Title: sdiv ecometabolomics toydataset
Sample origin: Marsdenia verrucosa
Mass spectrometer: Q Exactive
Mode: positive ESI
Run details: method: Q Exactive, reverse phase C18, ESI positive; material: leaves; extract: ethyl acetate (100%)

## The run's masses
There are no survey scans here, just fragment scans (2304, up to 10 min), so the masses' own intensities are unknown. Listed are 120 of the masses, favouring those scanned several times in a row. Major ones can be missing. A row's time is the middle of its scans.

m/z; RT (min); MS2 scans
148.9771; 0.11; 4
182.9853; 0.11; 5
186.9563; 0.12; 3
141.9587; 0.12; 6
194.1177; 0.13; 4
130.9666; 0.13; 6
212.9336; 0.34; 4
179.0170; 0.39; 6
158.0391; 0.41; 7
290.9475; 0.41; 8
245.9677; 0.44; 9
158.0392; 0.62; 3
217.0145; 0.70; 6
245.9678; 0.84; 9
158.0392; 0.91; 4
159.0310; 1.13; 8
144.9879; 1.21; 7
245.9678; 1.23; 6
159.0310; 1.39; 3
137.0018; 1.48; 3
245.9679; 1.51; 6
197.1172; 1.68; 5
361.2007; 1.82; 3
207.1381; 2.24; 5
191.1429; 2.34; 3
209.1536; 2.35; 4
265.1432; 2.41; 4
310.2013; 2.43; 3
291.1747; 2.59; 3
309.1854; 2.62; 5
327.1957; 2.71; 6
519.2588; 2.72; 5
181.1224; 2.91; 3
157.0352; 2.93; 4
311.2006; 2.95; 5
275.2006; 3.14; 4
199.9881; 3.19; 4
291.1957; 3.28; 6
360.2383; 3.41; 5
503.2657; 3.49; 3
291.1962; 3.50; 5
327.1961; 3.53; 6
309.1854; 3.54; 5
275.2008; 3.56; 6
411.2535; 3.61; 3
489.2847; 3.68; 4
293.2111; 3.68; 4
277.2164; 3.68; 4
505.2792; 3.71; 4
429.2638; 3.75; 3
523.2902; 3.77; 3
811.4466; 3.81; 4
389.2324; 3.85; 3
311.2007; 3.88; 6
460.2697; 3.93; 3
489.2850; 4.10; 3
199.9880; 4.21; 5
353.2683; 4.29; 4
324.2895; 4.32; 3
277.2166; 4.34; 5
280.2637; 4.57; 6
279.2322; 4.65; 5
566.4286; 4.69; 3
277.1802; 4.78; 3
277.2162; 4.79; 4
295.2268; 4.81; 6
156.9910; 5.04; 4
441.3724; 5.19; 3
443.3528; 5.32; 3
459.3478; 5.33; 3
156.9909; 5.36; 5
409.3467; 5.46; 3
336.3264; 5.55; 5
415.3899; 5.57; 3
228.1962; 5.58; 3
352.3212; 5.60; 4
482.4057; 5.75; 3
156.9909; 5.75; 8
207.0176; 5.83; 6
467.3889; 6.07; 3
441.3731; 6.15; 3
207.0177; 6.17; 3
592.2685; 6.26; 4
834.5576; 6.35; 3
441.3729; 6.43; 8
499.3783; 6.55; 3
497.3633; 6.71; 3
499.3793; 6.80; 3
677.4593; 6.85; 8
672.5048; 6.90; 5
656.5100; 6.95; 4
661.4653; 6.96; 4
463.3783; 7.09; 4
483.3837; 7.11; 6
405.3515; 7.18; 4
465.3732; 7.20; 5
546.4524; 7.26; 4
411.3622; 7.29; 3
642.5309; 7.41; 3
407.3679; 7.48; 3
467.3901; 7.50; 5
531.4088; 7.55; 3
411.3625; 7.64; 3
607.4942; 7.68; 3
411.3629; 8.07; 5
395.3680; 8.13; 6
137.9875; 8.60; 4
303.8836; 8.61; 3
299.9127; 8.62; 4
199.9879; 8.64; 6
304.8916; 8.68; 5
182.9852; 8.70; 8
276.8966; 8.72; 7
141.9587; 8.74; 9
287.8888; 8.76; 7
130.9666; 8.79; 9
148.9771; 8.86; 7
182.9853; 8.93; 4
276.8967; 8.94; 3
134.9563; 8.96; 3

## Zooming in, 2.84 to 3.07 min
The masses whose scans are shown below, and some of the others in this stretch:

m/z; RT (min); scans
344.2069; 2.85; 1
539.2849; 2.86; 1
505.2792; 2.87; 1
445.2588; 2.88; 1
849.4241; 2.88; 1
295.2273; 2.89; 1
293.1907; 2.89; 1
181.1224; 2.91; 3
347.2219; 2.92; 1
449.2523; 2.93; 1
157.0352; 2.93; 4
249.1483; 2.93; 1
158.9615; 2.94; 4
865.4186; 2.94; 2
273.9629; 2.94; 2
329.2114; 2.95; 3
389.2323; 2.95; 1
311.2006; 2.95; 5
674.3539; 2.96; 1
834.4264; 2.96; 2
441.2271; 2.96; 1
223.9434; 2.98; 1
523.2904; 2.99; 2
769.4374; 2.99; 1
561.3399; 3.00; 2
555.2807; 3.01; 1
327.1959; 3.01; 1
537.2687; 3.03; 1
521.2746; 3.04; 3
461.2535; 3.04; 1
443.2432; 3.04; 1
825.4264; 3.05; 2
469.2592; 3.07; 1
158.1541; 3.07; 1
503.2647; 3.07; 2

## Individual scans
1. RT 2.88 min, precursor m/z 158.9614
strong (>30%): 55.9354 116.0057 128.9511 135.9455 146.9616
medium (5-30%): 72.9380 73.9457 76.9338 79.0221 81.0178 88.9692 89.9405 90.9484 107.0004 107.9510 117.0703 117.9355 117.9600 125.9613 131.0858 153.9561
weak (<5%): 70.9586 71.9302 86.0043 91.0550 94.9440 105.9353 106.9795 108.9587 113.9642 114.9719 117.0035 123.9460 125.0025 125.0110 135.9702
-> Reads as salt cluster ion.

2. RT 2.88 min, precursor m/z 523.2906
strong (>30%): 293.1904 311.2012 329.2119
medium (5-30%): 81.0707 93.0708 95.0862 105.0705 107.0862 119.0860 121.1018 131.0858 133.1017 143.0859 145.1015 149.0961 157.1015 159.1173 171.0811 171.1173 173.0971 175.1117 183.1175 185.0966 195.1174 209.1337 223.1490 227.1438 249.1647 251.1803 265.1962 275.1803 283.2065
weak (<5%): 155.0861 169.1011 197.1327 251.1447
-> Best ion formula, uncertain: C28H43O9+.
Assigned peaks:
- 81.0707 C6H9+
- 93.0708 C7H9+
- 95.0862 C7H11+
- 105.0705 C8H9+
- 107.0862 C8H11+
- 119.0860 C9H11+
- 131.0858 C10H11+
- 143.0859 C11H11+
- 145.1015 C11H13+
- 149.0961 C10H13O+
- 155.0861 C12H11+
- 157.1015 C12H13+
- 159.1173 C12H15+
- 169.1011 C13H13+
- 171.0811 C12H11O+
- 171.1173 C13H15+
- 173.0971 C12H13O+
- 175.1117 C12H15O+
- 183.1175 C14H15+
- 185.0966 C13H13O+
- 195.1174 C15H15+
- 197.1327 C15H17+
- 209.1337 C16H17+
- 223.1490 C17H19+
- 227.1438 C16H19O+
- 249.1647 C19H21+
- 251.1447 C18H19O+
- 251.1803 C19H23+
- 265.1962 C20H25+
- 275.1803 C21H23+
- 283.2065 C20H27O+
- 311.2012 C21H27O2+
- 329.2119 C21H29O3+

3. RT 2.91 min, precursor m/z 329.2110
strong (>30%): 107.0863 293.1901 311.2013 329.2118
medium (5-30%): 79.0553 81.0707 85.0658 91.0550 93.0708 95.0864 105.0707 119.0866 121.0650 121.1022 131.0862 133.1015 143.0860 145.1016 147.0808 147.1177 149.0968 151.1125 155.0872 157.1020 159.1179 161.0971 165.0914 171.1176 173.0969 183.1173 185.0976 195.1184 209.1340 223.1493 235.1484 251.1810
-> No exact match. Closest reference: Gitoxigenin, CC12CCC(O)CC1CCC1C2CCC2(C)C(C3=CC(=O)OC3)C(O)CC12O ([M+H-H2O]+ 373.2373), shifted by -44.0262 (-C2H4O). Ion formula C21H29O3+. Treat the relationship as a lead only.
Assigned peaks:
- 79.0553 C6H7+
- 81.0707 C6H9+
- 91.0550 C7H7+
- 93.0708 C7H9+
- 95.0864 C7H11+
- 105.0707 C8H9+
- 107.0863 C8H11+
- 119.0866 C9H11+
- 121.0650 C8H9O+
- 131.0862 C10H11+
- 143.0860 C11H11+
- 145.1016 C11H13+
- 147.1177 C11H15+
- 157.1020 C12H13+
- 159.1179 C12H15+
- 171.1176 C13H15+
- 183.1173 C14H15+
- 195.1184 C15H15+
- 209.1340 C16H17+
- 235.1484 C18H19+
- 293.1901 C21H25O+ (2 H2O lost)
- 311.2013 C21H27O2+ (H2O lost)
- 329.2118 C21H29O3+ (precursor)

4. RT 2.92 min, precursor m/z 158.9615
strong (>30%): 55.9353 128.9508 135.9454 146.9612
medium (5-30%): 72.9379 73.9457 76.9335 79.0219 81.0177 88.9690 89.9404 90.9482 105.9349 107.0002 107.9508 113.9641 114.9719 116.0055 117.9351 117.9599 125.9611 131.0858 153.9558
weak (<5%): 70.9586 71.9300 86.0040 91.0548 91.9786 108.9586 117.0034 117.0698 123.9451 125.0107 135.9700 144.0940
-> Reads as salt cluster ion.

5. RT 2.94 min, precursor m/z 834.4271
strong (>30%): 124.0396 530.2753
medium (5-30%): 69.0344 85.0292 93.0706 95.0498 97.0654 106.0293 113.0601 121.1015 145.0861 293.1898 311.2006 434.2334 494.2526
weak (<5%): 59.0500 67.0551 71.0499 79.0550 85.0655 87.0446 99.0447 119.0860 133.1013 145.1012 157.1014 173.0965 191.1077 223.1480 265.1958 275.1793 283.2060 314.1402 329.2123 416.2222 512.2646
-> Ion C43H64NO15+, likely [M+H]+ of C43H63NO15; structure open. Class: Steroids and steroid derivatives.
Assigned peaks:
- 69.0344 C4H5O+
- 85.0292 C4H5O2+
- 93.0706 C7H9+
- 95.0498 C6H7O+
- 97.0654 C6H9O+
- 106.0293 C6H4NO+
- 113.0601 C6H9O2+
- 124.0396 C6H6NO2+
- 145.0861 C7H13O3+
- 293.1898 C21H25O+
- 311.2006 C21H27O2+
- 434.2334 C27H32NO4+
- 530.2753 C29H40NO8+
Structure candidates for C43H63NO15 [M+H]+, most likely first:
- COC1CC(OC2CCC3(C)C(=CCC4(O)C3CC(OC(=O)c3cccnc3)C3(C)C(O)(C(C)OC(C)=O)CCC43O)C2)OC(C)C1OC1OC(C)C(O)C(OC)C1O (in silico) 8%
- COC1CC(OC2CCC3(C)C(=CCC4(O)C3CC(OC(C)=O)C3(C)C(O)(C(C)OC(=O)c5cccnc5)CCC43O)C2)OC(C)C1OC1OC(C)C(O)C(OC)C1O (in silico) 6%
- other 86%

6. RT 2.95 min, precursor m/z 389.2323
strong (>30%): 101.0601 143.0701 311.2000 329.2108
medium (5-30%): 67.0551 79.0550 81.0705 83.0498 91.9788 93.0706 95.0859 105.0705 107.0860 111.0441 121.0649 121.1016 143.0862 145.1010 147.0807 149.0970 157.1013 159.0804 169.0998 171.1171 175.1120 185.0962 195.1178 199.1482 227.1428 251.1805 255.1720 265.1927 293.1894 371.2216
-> Composition C23H33O5+; not identified further.
Assigned peaks:
- 67.0551 C5H7+
- 79.0550 C6H7+
- 81.0705 C6H9+
- 83.0498 C5H7O+
- 93.0706 C7H9+
- 95.0859 C7H11+
- 101.0601 C5H9O2+
- 105.0705 C8H9+
- 107.0860 C8H11+
- 111.0441 C6H7O2+
- 121.0649 C8H9O+
- 143.0701 C7H11O3+
- 143.0862 C11H11+
- 145.1010 C11H13+
- 147.0807 C10H11O+
- 149.0970 C10H13O+
- 157.1013 C12H13+
- 159.0804 C11H11O+
- 171.1171 C13H15+
- 175.1120 C12H15O+
- 185.0962 C13H13O+
- 195.1178 C15H15+
- 199.1482 C15H19+
- 227.1428 C16H19O+
- 251.1805 C19H23+
- 329.2108 C21H29O3+ (C2H4O2 lost)
- 371.2216 C23H31O4+ (H2O lost)

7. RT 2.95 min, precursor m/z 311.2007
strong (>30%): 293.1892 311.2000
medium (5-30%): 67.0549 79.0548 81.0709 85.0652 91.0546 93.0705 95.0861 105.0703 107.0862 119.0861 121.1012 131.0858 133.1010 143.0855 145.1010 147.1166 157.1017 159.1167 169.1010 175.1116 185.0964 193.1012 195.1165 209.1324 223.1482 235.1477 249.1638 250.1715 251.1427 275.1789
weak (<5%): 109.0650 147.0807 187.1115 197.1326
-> Composition C21H27O2+; not identified further.
Assigned peaks:
- 67.0549 C5H7+
- 79.0548 C6H7+
- 81.0709 C6H9+
- 85.0652 C5H9O+
- 91.0546 C7H7+
- 93.0705 C7H9+
- 95.0861 C7H11+
- 105.0703 C8H9+
- 107.0862 C8H11+
- 109.0650 C7H9O+
- 119.0861 C9H11+
- 131.0858 C10H11+
- 143.0855 C11H11+
- 145.1010 C11H13+
- 147.0807 C10H11O+
- 147.1166 C11H15+
- 157.1017 C12H13+
- 159.1167 C12H15+
- 169.1010 C13H13+
- 175.1116 C12H15O+
- 185.0964 C13H13O+
- 187.1115 C13H15O+
- 193.1012 C15H13+
- 197.1326 C15H17+
- 209.1324 C16H17+
- 223.1482 C17H19+ (C4H8O2 lost)
- 249.1638 C19H21+ (C2H6O2 lost)
- 250.1715 C19H22+•
- 311.2000 C21H27O2+ (precursor)

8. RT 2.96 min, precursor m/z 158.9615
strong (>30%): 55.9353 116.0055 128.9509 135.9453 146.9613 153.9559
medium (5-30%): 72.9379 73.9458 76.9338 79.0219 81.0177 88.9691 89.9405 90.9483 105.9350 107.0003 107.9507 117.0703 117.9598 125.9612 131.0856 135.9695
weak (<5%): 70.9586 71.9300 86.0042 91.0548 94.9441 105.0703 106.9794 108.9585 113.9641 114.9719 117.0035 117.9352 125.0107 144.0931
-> Reads as salt cluster ion.

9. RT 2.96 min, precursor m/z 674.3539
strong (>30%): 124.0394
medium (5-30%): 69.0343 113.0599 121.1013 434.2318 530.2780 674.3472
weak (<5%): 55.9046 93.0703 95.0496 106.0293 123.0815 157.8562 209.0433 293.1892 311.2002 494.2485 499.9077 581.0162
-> Low-mass fragments fit 113.0599 C6H9O2+, 69.0343 C4H5O+.

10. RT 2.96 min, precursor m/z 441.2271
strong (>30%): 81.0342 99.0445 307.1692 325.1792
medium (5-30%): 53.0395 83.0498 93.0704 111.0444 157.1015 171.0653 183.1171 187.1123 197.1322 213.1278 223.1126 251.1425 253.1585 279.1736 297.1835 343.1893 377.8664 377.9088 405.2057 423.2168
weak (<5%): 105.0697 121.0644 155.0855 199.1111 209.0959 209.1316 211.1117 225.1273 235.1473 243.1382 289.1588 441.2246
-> Best ion formula, uncertain: C26H33O6+.
Assigned peaks:
- 53.0395 C4H5+
- 81.0342 C5H5O+
- 83.0498 C5H7O+
- 93.0704 C7H9+
- 99.0445 C5H7O2+
- 105.0697 C8H9+
- 111.0444 C6H7O2+
- 121.0644 C8H9O+
- 155.0855 C12H11+
- 157.1015 C12H13+
- 171.0653 C8H11O4+
- 183.1171 C14H15+
- 187.1123 C13H15O+
- 197.1322 C15H17+
- 211.1117 C15H15O+
- 213.1278 C15H17O+
- 223.1126 C16H15O+
- 225.1273 C16H17O+
- 253.1585 C18H21O+
- 289.1588 C21H21O+
- 307.1692 C21H23O2+
- 405.2057 C26H29O4+ (2 H2O lost)
- 423.2168 C26H31O5+ (H2O lost)
- 441.2246 C26H33O6+ (precursor)
Structure candidates for C26H32O6 [M+H]+, most likely first:
- CC(=O)CCC(=O)OCC(=O)C1(O)CCC2C3CCC4=CC(=O)C=CC4(C)C3=CCC21C 14%
- other 86%

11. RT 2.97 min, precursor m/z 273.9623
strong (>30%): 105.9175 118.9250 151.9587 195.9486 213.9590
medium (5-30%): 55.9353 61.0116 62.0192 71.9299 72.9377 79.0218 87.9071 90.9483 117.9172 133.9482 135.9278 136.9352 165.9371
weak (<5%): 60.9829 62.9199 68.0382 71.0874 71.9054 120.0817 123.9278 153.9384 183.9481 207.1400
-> Reads as inorganic or metal-containing ion.

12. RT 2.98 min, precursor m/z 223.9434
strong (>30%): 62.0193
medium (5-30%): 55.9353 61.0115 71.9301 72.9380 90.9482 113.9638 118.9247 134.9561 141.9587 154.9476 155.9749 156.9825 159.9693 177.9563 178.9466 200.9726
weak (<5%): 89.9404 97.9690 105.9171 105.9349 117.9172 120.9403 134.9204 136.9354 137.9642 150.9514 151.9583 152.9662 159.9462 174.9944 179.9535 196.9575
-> Reads as inorganic or metal-containing ion.

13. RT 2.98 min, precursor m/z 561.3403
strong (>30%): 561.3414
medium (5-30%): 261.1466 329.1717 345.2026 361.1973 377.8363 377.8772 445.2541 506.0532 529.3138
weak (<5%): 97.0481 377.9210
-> Best ion formula, uncertain: C30H50NaO8+. A better scan would help confirm this.

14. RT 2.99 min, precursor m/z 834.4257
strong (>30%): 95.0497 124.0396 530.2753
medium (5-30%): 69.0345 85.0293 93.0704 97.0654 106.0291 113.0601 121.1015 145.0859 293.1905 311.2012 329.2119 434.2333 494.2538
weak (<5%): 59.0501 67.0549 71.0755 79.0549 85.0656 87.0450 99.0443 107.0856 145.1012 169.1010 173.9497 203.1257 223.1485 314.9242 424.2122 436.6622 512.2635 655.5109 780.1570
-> Ion C43H64NO15+, likely [M+H]+ of C43H63NO15; structure open. Class: Steroids and steroid derivatives.
Assigned peaks:
- 69.0345 C4H5O+
- 85.0293 C4H5O2+
- 93.0704 C7H9+
- 95.0497 C6H7O+
- 97.0654 C6H9O+
- 106.0291 C6H4NO+
- 113.0601 C6H9O2+
- 124.0396 C6H6NO2+
- 145.0859 C7H13O3+
- 293.1905 C21H25O+
- 311.2012 C21H27O2+
- 329.2119 C21H29O3+
- 434.2333 C27H32NO4+
- 494.2538 C29H36NO6+
- 530.2753 C29H40NO8+
Structure candidates for C43H63NO15 [M+H]+, most likely first:
- COC1CC(OC2CCC3(C)C(=CCC4(O)C3CC(OC(=O)c3cccnc3)C3(C)C(O)(C(C)OC(C)=O)CCC43O)C2)OC(C)C1OC1OC(C)C(O)C(OC)C1O (in silico) 8%
- COC1CC(OC2CCC3(C)C(=CCC4(O)C3CC(OC(C)=O)C3(C)C(O)(C(C)OC(=O)c5cccnc5)CCC43O)C2)OC(C)C1OC1OC(C)C(O)C(OC)C1O (in silico) 6%
- other 86%

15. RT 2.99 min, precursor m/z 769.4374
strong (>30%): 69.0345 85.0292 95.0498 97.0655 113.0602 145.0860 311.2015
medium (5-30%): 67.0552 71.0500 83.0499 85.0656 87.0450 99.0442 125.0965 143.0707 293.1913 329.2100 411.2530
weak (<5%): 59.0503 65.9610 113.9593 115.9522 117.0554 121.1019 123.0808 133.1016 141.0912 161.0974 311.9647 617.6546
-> [M+H]+ of C40H64O14; a weak lead is CC=C(C)C(=O)OC1C2C3(C)CCC(OC4CC(OC)C(OC5OC(C)C(O)C(OC)C5O)C(C)O4)CC3CCC2(O)C2(O)CCC(C(C)=O)C2(C)C1O or something close to it. Class: Steroids and steroid derivatives.
Assigned peaks:
- 67.0552 C5H7+
- 69.0345 C4H5O+
- 71.0500 C4H7O+
- 83.0499 C5H7O+
- 85.0292 C4H5O2+
- 85.0656 C5H9O+
- 87.0450 C4H7O2+
- 95.0498 C6H7O+
- 97.0655 C6H9O+
- 99.0442 C5H7O2+
- 113.0602 C6H9O2+
- 117.0554 C5H9O3+
- 125.0965 C8H13O+
- 141.0912 C8H13O2+
- 143.0707 C7H11O3+
- 145.0860 C7H13O3+
- 161.0974 C11H13O+
- 293.1913 C21H25O+
- 311.2015 C21H27O2+
- 411.2530 C26H35O4+

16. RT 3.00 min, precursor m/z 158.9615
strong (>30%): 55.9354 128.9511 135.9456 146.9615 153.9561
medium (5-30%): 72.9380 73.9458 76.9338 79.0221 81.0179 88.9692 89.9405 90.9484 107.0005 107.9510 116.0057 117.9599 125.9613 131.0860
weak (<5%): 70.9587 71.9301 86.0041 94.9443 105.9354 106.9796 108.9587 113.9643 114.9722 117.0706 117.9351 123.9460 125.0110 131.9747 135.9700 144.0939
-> Reads as salt cluster ion.

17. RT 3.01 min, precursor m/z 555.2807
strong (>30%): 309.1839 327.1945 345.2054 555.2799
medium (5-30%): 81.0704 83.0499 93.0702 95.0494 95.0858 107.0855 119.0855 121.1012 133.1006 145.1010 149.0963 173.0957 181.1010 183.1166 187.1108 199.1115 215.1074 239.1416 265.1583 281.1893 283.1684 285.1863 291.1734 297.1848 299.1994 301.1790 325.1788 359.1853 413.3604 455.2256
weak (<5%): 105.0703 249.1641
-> Best ion formula, uncertain: C28H43O11+. This ion alone may not settle the call.

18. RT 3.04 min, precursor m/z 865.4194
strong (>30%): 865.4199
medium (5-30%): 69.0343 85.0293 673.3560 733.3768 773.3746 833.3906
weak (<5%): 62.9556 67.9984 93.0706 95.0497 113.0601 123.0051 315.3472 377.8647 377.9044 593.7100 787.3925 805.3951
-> Best ion formula, uncertain: C42H66NaO17+.
Assigned peaks:
- 69.0343 C4H5O+
- 85.0293 C4H5O2+
- 93.0706 C7H9+
- 95.0497 C6H7O+
- 113.0601 C6H9O2+
- 123.0051 C4H4NaO3+
- 673.3560 C35H54NaO11+
- 733.3768 C37H58NaO13+
- 865.4199 C42H66NaO17+ (precursor)

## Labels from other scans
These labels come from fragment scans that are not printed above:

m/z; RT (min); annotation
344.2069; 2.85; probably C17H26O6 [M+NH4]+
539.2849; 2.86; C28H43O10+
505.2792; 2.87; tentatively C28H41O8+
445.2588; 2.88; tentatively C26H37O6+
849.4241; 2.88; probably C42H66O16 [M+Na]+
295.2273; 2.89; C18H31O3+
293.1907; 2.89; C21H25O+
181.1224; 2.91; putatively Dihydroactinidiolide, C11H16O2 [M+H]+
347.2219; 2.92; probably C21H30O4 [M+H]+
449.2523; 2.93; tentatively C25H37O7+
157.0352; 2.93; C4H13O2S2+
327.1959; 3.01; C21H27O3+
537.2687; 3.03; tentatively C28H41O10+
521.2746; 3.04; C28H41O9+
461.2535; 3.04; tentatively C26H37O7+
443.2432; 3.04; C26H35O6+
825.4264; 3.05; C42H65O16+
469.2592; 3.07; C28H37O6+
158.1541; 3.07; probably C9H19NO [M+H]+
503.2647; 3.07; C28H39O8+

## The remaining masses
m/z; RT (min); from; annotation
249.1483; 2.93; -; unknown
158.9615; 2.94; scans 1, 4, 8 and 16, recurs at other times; probably a salt cluster ion (perhaps background, or a peak's tail)
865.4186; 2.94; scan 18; tentatively C42H66NaO17+
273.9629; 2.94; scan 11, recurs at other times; probably an inorganic or metal-containing ion (perhaps background, or a peak's tail)
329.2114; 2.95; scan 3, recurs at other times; C21H29O3+ (perhaps background, or a peak's tail)
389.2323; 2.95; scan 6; C23H33O5+
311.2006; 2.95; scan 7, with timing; probably [M+H-2H2O]+ of the molecule that gives 347.2219 (C21H30O4)
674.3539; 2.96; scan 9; unknown
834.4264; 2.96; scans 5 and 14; probably C43H63NO15 [M+H]+
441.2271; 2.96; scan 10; tentatively C26H33O6+
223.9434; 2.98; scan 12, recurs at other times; probably an inorganic or metal-containing ion (perhaps background, or a peak's tail)
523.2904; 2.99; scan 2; tentatively C28H43O9+
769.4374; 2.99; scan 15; tentatively CC=C(C)C(=O)OC1C2C3(C)CCC(OC4CC(OC)C(OC5OC(C)C(O)C(OC)C5O)C(C)O4)CC3CCC2(O)C2(O)CCC(C(C)=O)C2(C)C1O or an isomer, C40H64O14 [M+H]+
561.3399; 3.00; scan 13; tentatively C30H50NaO8+
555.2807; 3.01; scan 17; tentatively C28H43O11+

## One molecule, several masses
- At 2.92 min, 2 masses probably come from one molecule, C21H30O4: 347.2219 [M+H]+ and 311.2006 [M+H-2H2O]+.